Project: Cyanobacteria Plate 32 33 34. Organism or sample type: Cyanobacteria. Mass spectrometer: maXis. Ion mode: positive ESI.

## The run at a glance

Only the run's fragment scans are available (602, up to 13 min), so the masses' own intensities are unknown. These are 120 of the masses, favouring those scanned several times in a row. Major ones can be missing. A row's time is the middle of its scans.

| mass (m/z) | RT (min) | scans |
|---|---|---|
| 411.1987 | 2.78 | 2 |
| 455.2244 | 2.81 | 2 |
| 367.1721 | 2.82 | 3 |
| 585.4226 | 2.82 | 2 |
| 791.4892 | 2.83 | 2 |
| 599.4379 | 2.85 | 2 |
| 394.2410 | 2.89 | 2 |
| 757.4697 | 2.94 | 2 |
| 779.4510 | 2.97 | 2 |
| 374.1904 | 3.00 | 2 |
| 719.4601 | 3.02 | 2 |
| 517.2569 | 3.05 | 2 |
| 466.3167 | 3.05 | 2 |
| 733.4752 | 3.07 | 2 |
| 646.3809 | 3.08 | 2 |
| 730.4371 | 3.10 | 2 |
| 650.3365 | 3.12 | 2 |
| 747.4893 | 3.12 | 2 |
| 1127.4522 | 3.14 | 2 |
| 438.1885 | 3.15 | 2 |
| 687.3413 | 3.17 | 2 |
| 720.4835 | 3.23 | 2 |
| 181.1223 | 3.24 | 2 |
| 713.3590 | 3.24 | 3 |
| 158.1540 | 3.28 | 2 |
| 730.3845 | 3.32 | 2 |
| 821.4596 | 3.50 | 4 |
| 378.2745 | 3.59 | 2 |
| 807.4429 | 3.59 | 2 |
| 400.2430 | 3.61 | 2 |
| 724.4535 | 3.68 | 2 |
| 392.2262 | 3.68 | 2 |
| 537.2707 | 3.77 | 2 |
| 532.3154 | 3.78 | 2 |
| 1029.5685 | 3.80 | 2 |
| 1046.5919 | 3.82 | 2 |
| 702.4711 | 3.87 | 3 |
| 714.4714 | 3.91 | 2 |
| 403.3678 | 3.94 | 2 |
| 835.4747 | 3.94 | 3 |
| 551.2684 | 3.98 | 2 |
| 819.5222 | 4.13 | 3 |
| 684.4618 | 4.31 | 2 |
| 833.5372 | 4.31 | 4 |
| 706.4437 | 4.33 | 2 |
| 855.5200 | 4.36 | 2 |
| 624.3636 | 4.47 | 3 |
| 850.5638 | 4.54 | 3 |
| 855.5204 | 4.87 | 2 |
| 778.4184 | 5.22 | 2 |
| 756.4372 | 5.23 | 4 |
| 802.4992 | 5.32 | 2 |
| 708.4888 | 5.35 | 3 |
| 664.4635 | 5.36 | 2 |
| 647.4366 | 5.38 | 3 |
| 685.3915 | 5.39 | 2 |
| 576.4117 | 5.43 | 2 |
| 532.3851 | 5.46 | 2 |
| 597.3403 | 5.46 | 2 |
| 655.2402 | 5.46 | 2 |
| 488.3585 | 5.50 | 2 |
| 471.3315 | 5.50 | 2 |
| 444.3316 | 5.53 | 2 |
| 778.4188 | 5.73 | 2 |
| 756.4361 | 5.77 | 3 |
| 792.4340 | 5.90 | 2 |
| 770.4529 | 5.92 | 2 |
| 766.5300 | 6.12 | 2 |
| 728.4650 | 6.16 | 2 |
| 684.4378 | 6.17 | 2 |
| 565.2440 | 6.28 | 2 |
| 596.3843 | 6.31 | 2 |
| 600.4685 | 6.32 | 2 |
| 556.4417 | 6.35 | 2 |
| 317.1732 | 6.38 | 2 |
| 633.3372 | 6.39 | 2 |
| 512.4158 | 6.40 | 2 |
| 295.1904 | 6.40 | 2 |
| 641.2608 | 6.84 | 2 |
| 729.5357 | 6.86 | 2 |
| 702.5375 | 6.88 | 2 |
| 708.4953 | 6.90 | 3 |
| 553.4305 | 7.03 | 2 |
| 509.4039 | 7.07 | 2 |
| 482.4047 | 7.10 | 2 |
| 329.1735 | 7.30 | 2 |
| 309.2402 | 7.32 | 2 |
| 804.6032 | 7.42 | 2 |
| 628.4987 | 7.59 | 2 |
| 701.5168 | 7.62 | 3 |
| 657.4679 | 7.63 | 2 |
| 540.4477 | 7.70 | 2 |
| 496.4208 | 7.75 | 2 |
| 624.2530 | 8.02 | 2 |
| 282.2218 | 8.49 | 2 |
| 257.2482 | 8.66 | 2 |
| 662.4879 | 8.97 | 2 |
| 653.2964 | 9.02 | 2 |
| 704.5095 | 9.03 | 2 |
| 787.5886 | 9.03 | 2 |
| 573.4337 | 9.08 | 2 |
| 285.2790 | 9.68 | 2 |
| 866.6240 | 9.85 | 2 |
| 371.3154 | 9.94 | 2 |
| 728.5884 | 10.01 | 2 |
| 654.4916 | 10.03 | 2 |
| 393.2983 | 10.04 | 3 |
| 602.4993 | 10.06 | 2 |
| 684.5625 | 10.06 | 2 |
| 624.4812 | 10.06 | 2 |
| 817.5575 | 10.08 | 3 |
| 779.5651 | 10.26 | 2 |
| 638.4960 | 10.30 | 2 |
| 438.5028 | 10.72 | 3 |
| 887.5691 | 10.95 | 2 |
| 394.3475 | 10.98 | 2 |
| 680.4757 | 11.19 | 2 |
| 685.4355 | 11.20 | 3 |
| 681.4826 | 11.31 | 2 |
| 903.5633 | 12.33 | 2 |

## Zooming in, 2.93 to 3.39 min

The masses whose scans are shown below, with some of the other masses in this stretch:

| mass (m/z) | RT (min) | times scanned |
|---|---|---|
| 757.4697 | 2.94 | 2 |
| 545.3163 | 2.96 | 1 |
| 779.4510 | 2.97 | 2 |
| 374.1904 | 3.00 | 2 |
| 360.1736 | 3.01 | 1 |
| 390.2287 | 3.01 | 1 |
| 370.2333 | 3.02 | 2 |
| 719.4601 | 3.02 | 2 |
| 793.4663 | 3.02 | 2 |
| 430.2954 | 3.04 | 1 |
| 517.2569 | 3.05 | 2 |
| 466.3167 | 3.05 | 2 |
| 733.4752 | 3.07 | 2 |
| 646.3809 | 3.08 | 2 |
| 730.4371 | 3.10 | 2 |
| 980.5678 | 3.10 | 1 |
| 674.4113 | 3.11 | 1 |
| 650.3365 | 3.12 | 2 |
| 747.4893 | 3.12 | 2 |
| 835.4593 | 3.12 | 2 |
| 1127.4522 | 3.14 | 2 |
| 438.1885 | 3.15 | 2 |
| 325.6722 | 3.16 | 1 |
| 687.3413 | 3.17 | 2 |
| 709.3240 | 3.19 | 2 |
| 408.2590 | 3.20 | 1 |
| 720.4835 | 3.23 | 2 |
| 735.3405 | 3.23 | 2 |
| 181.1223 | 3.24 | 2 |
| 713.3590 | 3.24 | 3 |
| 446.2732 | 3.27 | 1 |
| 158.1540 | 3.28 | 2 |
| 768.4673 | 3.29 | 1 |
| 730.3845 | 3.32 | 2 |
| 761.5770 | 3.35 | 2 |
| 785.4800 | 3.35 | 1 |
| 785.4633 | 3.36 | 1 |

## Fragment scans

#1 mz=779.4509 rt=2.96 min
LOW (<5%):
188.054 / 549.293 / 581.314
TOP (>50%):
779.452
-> Best ion formula, uncertain: C40H64N6NaO6S+. Estimated probability 0.56. Likely class: Peptidomimetics.

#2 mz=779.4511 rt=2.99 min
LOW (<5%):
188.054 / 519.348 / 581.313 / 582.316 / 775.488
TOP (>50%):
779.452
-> Best ion formula, uncertain: C40H64N6NaO6S+. Estimated probability 0.56. Likely class: Peptidomimetics.
Ranked candidates for C40H64N6O6S [M+Na]+: CCC(C)C(C(CC(=O)N1CCCC1C(OC)C(C)C(=O)NC(Cc1ccccc1)c1nccs1)OC)N(C)C(=O)C(NC(=O)C(C)(C)CN)C(C)C: 44% | not listed: 56%

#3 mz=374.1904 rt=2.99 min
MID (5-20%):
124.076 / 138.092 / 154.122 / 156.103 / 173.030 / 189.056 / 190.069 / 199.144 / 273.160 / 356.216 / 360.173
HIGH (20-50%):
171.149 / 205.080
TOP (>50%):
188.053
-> Fragments with one fitting formula: 138.092 C8H12NO+. Candidate ion formulas, none certain: C20H28N3O2S+, score 0.36.

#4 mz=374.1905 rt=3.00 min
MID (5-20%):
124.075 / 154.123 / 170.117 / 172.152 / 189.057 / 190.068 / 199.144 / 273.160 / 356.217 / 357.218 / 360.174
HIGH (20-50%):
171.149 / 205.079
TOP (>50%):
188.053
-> Fragments with one fitting formula: 154.123 C9H16NO+. Candidate ion formulas, none certain: C20H28N3O2S+, score 0.38.

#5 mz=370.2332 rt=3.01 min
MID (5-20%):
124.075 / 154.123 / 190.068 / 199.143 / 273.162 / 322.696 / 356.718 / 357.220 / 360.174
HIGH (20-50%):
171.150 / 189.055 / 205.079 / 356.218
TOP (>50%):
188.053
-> Fragments with one fitting formula: 171.150 C9H19N2O+, 154.123 C9H16NO+.

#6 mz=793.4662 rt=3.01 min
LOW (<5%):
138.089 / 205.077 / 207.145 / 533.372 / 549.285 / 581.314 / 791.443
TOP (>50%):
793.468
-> [M+Na]+ of C41H66N6O6S; a weak lead is CCC(C)C(C(CC(=O)N1CCCC1C(OC)C(C)C(=O)NC(Cc1ccccc1)c1nccs1)OC)N(C)C(=O)C(NC(=O)C(NC)C(C)C)C(C)C or something close to it. Estimated probability 0.65.
Peaks: 138.089 C6H13NNaO+ | 793.468 C41H66N6NaO6S+ precursor

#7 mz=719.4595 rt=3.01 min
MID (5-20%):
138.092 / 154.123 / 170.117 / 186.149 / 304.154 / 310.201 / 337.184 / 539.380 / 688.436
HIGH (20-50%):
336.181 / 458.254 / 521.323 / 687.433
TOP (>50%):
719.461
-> C38H63N4O9+; most likely C38H62N4O9 as [M+H]+. No structure assigned. Estimated probability 0.91.
Peaks: 138.092 C8H12NO+ | 154.123 C9H16NO+ | 170.117 C9H16NO2+ | 186.149 C10H20NO2+ | 304.154 C17H22NO4+ | 310.201 C17H28NO4+ | 336.181 C18H26NO5+ | 458.254 C26H36NO6+ | 521.323 C28H45N2O7+ | 539.380 C28H51N4O6+ | 687.433 C37H59N4O8+ | 719.461 C38H63N4O9+ precursor

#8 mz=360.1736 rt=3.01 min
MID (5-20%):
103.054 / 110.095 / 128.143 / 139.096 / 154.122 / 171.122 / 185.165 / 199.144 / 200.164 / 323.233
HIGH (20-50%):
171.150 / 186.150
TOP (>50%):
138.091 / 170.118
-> Fragments with one fitting formula: 128.143 C8H18N+, 103.054 C8H7+.

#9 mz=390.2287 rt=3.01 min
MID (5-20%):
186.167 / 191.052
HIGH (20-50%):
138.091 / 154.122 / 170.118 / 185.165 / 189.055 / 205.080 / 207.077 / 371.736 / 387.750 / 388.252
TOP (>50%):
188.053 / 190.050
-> Best ion formula, uncertain: C22H32NO5+. Some main peaks are unassigned, so the spectrum may be mixed.

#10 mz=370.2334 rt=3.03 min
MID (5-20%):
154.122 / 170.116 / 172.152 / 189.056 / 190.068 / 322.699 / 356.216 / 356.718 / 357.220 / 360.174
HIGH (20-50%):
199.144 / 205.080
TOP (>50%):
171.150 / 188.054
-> Fragments with one fitting formula: 171.150 C9H19N2O+.

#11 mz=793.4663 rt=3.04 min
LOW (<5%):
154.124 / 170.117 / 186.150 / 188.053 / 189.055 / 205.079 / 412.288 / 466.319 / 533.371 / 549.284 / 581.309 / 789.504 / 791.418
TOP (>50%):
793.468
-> Best ion formula, uncertain: C41H66N6NaO6S+. A better scan would help confirm this. Estimated probability 0.87.
Ranked candidates for C41H66N6O6S [M+Na]+: CCC(C)C(C(CC(=O)N1CCCC1C(OC)C(C)C(=O)NC(Cc1ccccc1)c1nccs1)OC)N(C)C(=O)C(NC(=O)C(NC)C(C)C)C(C)C: 42% | CCC(C)C(C(CC(=O)N1CCCC1C(OC)C(C)C(=O)NC(Cc1ccccc1)c1nccs1)OC)N(C)C(=O)C(NC(=O)C(C)(C)CNC)C(C)C: 12% | not listed: 46%
Peaks: 170.117 C9H16NO2+ | 793.468 C41H66N6NaO6S+ precursor

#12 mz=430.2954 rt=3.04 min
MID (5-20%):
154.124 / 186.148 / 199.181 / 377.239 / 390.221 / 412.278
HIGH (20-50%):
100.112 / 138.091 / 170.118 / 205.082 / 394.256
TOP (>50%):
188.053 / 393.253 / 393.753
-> Best ion formula, uncertain: C26H40NO4+. A better scan would help confirm this. Some main peaks are unassigned, so the spectrum may be mixed.

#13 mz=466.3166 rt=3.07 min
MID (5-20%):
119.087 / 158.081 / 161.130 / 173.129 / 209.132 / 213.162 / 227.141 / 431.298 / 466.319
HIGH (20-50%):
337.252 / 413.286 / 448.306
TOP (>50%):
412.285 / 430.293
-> Likely glycocholic acid, CC(CCC(=O)NCC(=O)O)C1CCC2C3C(O)CC4CC(O)CCC4(C)C3CC(O)C12C (C26H43NO6, [M+H]+). Estimated probability 0.88.
Ranked candidates for C26H43NO6 [M+H]+: glycocholic acid, CC(CCC(=O)NCC(=O)O)C1CCC2C3C(O)CC4CC(O)CCC4(C)C3CC(O)C12C: 88% | not listed: 12%
Peaks: 158.081 C7H12NO3+ | 209.132 C16H17+ | 337.252 C24H33O+ | 412.285 C26H38NO3+ | 430.293 C26H40NO4+ | 448.306 C26H42NO5+ | 466.319 C26H44NO6+ precursor

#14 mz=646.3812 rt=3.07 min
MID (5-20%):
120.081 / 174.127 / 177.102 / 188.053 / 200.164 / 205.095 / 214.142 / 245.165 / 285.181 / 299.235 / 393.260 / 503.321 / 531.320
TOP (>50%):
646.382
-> Fragments with one fitting formula: 120.081 C8H10N+.

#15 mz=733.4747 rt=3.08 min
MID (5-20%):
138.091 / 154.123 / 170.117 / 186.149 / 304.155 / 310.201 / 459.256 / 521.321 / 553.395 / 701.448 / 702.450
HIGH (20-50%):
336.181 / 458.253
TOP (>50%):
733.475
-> C39H65N4O9+; most likely C39H64N4O9 as [M+H]+. No structure assigned. Estimated probability 0.98. Likely class: Peptidomimetics.
Peaks: 138.091 C8H12NO+ | 154.123 C9H16NO+ | 170.117 C9H16NO2+ | 186.149 C10H20NO2+ | 304.155 C17H22NO4+ | 310.201 C17H28NO4+ | 336.181 C18H26NO5+ | 458.253 C26H36NO6+ | 553.395 C29H53N4O6+ | 701.448 C38H61N4O8+ | 733.475 C39H65N4O9+ precursor

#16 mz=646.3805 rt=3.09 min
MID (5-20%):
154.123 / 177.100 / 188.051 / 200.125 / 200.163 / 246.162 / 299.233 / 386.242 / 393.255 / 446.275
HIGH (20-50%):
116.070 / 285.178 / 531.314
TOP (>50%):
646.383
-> Fragments with one fitting formula: 154.123 C9H16NO+, 116.070 C5H10NO2+.

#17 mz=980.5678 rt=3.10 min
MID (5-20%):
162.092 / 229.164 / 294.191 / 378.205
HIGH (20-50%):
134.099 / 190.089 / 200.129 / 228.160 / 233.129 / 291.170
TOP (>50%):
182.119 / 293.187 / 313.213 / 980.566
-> Unknown.

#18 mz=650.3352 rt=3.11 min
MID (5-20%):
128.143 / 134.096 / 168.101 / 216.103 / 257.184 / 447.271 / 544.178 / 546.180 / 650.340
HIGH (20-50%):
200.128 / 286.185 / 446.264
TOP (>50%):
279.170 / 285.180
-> Fragments with one fitting formula: 134.096 C9H12N+, 128.143 C8H18N+.

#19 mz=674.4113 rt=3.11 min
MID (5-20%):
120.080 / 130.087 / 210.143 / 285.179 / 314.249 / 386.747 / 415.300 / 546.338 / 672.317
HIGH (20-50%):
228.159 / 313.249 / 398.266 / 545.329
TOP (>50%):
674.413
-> C35H56N5O8+; most likely C35H55N5O8 as [M+H]+. No structure assigned. Estimated probability 0.95.
Peaks: 120.080 C8H10N+ | 130.087 C6H12NO2+ | 210.143 C7H20N3O4+ | 228.159 C12H22NO3+ | 313.249 C17H33N2O3+ | 314.249 C21H32NO+ | 398.266 C20H36N3O5+ | 415.300 C30H39O+ | 546.338 C29H46N4O6+• | 674.413 C35H56N5O8+ precursor

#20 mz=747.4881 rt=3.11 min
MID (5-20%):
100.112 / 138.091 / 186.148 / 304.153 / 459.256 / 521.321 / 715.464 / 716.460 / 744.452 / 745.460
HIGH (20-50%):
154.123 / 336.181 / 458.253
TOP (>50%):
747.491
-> [M+H]+ of C40H66N4O9; a weak lead is Symplostatin 3, CCC(C)C(C(CC(=O)N1CCCC1C(OC)C(C)C(=O)OC(Cc1ccccc1)C(=O)O)OC)N(C)C(=O)C(NC(=O)C(C(C)C)N(C)C)C(C)C or something close to it. Estimated probability 0.59.
Peaks: 100.112 C6H14N+ | 138.091 C8H12NO+ | 154.123 C9H16NO+ | 186.148 C10H20NO2+ | 304.153 C17H22NO4+ | 336.181 C18H26NO5+ | 458.253 C26H36NO6+ | 715.464 C39H63N4O8+ | 747.491 C40H67N4O9+ precursor

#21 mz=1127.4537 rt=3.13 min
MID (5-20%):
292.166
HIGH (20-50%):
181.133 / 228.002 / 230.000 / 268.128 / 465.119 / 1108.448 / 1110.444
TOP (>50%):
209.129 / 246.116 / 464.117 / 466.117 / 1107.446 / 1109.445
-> Mass differences fit H2O to 1109.445, HF to 1107.446.

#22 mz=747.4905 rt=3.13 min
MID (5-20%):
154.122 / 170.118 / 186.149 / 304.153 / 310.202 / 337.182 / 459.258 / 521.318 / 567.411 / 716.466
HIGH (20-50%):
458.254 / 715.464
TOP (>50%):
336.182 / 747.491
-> [M+H]+ of C40H66N4O9; a weak lead is Symplostatin 3, CCC(C)C(C(CC(=O)N1CCCC1C(OC)C(C)C(=O)OC(Cc1ccccc1)C(=O)O)OC)N(C)C(=O)C(NC(=O)C(C(C)C)N(C)C)C(C)C or something close to it. Estimated probability 0.60.
Peaks: 154.122 C9H16NO+ | 170.118 C9H16NO2+ | 186.149 C10H20NO2+ | 304.153 C17H22NO4+ | 310.202 C17H28NO4+ | 336.182 C18H26NO5+ | 458.254 C26H36NO6+ | 521.318 C23H45N4O9+ | 567.411 C30H55N4O6+ | 715.464 C39H63N4O8+ | 747.491 C40H67N4O9+ precursor

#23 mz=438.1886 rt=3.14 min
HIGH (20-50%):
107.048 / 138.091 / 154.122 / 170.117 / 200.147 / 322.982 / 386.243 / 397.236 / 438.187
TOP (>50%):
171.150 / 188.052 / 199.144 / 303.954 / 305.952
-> Fragments with one fitting formula: 171.150 C9H19N2O+.

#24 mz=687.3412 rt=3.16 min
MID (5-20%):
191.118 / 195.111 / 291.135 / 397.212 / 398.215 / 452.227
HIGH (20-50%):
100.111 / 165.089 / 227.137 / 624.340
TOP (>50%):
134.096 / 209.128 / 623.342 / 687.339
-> Best ion formula, uncertain: C35H51N4O8S+. Estimated probability 0.79.
Peaks: 100.111 C6H14N+ | 134.096 C9H12N+ | 165.089 C8H11N3O+• | 191.118 C11H15N2O+ | 195.111 C10H15N2O2+ | 209.128 C11H17N2O2+ | 623.342 C34H47N4O7+ | 624.340 C35H48N2O8+• | 687.339 C35H51N4O8S+ precursor

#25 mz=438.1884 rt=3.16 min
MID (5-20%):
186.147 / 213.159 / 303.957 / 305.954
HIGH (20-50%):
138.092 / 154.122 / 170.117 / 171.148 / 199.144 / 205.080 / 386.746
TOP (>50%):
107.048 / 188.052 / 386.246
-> Fragments with one fitting formula: 138.092 C8H12NO+.

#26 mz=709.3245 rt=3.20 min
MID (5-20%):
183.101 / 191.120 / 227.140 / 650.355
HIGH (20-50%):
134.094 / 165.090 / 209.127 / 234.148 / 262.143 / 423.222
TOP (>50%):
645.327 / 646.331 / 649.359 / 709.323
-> Best ion formula, uncertain: C35H50N4NaO8S+. This ion alone may not settle the call. Estimated probability 0.76.
Peaks: 134.094 C7H13NNa+ | 165.090 C10H13O2+ | 183.101 C10H15O3+ | 191.120 C8H19N2OS+ | 209.127 C9H18N2NaO2+ | 234.148 C14H20NO2+ | 649.359 C34H50N4NaO7+ | 709.323 C35H50N4NaO8S+ precursor

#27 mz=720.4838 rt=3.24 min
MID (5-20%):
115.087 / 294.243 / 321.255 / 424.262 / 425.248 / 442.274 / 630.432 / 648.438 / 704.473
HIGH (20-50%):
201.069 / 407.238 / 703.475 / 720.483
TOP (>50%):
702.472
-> Mass differences fit H2O to 702.472. Fragments with one fitting formula: 115.087 C5H11N2O+.

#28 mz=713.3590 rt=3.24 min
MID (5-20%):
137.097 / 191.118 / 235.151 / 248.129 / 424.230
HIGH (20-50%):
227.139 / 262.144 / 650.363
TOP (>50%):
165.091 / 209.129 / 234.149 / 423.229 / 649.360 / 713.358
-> Best ion formula, uncertain: C37H53N4O8S+. Estimated probability 0.59.
Peaks: 137.097 C9H13O+ | 165.091 C10H13O2+ | 191.118 C11H15N2O+ | 209.129 C11H17N2O2+ | 227.139 C11H19N2O3+ | 234.149 C14H20NO2+ | 248.129 C14H18NO3+ | 262.144 C15H20NO3+ | 713.358 C37H53N4O8S+ precursor

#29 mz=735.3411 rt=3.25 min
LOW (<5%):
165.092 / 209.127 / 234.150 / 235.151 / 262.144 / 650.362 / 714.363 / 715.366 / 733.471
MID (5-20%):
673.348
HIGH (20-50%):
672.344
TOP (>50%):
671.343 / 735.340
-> C37H52N4NaO8S+; most likely C37H52N4O8S as [M+Na]+. No structure assigned. This ion alone may not settle the call. Estimated probability 0.85.

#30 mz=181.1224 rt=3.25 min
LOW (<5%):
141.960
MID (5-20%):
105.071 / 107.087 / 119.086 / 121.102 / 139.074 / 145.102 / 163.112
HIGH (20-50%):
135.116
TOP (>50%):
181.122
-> Likely Dihydroactinidiolide, CC1(C)CCCC2(C)OC(=O)C=C12 (C11H16O2, [M+H]+). Estimated probability 0.80.
Ranked candidates for C11H16O2 [M+H]+: Dihydroactinidiolide, CC1(C)CCCC2(C)OC(=O)C=C12: 80% | not listed: 20%
Peaks: 105.071 C8H9+ | 119.086 C9H11+ | 121.102 C9H13+ | 135.116 C10H15+ | 139.074 C8H11O2+ | 145.102 C11H13+ | 163.112 C11H15O+ | 181.122 C11H17O2+ precursor

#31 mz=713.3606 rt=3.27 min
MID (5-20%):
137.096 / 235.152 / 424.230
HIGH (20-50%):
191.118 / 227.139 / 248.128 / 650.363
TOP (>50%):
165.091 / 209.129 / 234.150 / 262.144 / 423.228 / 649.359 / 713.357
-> Comes out with scan 29, and together they fit one molecule, C37H52N4O8S, as [M+Na]+ there and [M+H]+ here. That would make the ion C37H53N4O8S+.
Peaks: 137.096 C9H13O+ | 165.091 C10H13O2+ | 191.118 C11H15N2O+ | 209.129 C11H17N2O2+ | 227.139 C11H19N2O3+ | 234.150 C14H20NO2+ | 248.128 C14H18NO3+ | 262.144 C15H20NO3+ | 713.357 C37H53N4O8S+ precursor

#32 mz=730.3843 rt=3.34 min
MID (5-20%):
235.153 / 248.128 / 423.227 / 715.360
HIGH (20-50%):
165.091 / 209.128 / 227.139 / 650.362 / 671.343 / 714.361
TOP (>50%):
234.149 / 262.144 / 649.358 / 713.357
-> C37H56N5O8S+; most likely C37H52N4O8S as [M+NH4]+. No structure assigned. Estimated probability 0.94.
Peaks: 165.091 C10H13O2+ | 209.128 C11H17N2O2+ | 227.139 C11H19N2O3+ | 234.149 C14H20NO2+ | 248.128 C14H18NO3+ | 262.144 C15H20NO3+ | 649.358 C36H49N4O7+ | 671.343 C35H51N4O7S+ | 713.357 C37H53N4O8S+

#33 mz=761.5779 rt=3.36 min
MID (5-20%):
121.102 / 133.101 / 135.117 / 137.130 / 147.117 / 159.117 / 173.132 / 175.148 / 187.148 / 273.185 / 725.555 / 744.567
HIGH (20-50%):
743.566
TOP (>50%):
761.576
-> C42H81O11+; most likely C42H80O11 as [M+H]+. No structure assigned. Estimated probability 0.77.
Ranked candidates for C42H80O11 [M+H]+: Caylobolide B, CCCCC(C)C1CC(O)CCCC(O)CC(O)CC(O)CCCC(O)CCCC(O)CCCC(O)CCCC(O)CC(O)CCCC(C)=CC(=O)O1: 12% | not listed: 88%
Peaks: 121.102 C9H13+ | 133.101 C10H13+ | 135.117 C10H15+ | 147.117 C11H15+ | 159.117 C12H15+ | 173.132 C13H17+ | 175.148 C13H19+ | 187.148 C14H19+ | 273.185 C18H25O2+ | 725.555 C42H77O9+ | 743.566 C42H79O10+ | 761.576 C42H81O11+ precursor

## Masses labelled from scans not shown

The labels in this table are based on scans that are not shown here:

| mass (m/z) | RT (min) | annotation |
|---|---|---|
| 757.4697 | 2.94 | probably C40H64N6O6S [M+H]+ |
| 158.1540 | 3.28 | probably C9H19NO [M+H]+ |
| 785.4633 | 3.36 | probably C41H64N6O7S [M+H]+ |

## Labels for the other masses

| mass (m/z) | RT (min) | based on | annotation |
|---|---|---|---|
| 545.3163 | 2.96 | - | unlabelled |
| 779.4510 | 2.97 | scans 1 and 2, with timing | probably [M+Na]+ of the molecule that gives 757.4697 (C40H64N6O6S) |
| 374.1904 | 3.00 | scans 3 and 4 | unlabelled |
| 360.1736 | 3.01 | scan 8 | unlabelled |
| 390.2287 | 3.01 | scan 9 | tentatively C22H32NO5+ (the spectrum may be mixed) |
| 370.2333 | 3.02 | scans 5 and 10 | unlabelled |
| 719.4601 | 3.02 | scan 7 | probably C38H62N4O9 [M+H]+ |
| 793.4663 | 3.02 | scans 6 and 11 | tentatively CCC(C)C(C(CC(=O)N1CCCC1C(OC)C(C)C(=O)NC(Cc1ccccc1)c1nccs1)OC)N(C)C(=O)C(NC(=O)C(NC)C(C)C)C(C)C or an isomer, C41H66N6O6S [M+Na]+ |
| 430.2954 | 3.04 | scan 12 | tentatively C26H40NO4+ (the spectrum may be mixed) |
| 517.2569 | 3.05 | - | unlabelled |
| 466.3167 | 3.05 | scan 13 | likely glycocholic acid, C26H43NO6 [M+H]+ |
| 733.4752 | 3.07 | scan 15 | probably C39H64N4O9 [M+H]+ |
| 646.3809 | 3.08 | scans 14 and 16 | unlabelled |
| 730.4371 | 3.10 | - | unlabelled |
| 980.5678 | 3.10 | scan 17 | unlabelled |
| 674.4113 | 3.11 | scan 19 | probably C35H55N5O8 [M+H]+ |
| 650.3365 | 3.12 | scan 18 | unlabelled |
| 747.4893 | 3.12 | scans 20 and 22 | tentatively Symplostatin 3 or an isomer, C40H66N4O9 [M+H]+ |
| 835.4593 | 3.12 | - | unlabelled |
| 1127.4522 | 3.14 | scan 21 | unlabelled |
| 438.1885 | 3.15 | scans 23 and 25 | unlabelled |
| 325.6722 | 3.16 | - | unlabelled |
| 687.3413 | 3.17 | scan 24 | tentatively C35H51N4O8S+ |
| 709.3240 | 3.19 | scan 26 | tentatively C35H50N4NaO8S+ |
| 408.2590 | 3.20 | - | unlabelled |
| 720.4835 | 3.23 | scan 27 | unlabelled |
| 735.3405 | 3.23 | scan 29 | probably C37H52N4O8S [M+Na]+ |
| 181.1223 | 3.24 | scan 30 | likely Dihydroactinidiolide, C11H16O2 [M+H]+ |
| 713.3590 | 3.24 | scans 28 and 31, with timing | probably [M+H]+ of the molecule that gives 730.3845 (C37H52N4O8S) |
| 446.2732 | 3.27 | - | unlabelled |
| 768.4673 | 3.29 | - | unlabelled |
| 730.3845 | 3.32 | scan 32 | probably C37H52N4O8S [M+NH4]+ |
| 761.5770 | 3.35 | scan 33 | probably C42H80O11 [M+H]+ |
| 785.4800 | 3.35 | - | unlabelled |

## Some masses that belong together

- At 2.94 min, 2 masses probably come from one molecule, C40H64N6O6S: 757.4697 [M+H]+ and 779.4510 [M+Na]+.
- At 3.32 min, 2 masses probably come from one molecule, C37H52N4O8S: 730.3845 [M+NH4]+ and 713.3590 [M+H]+.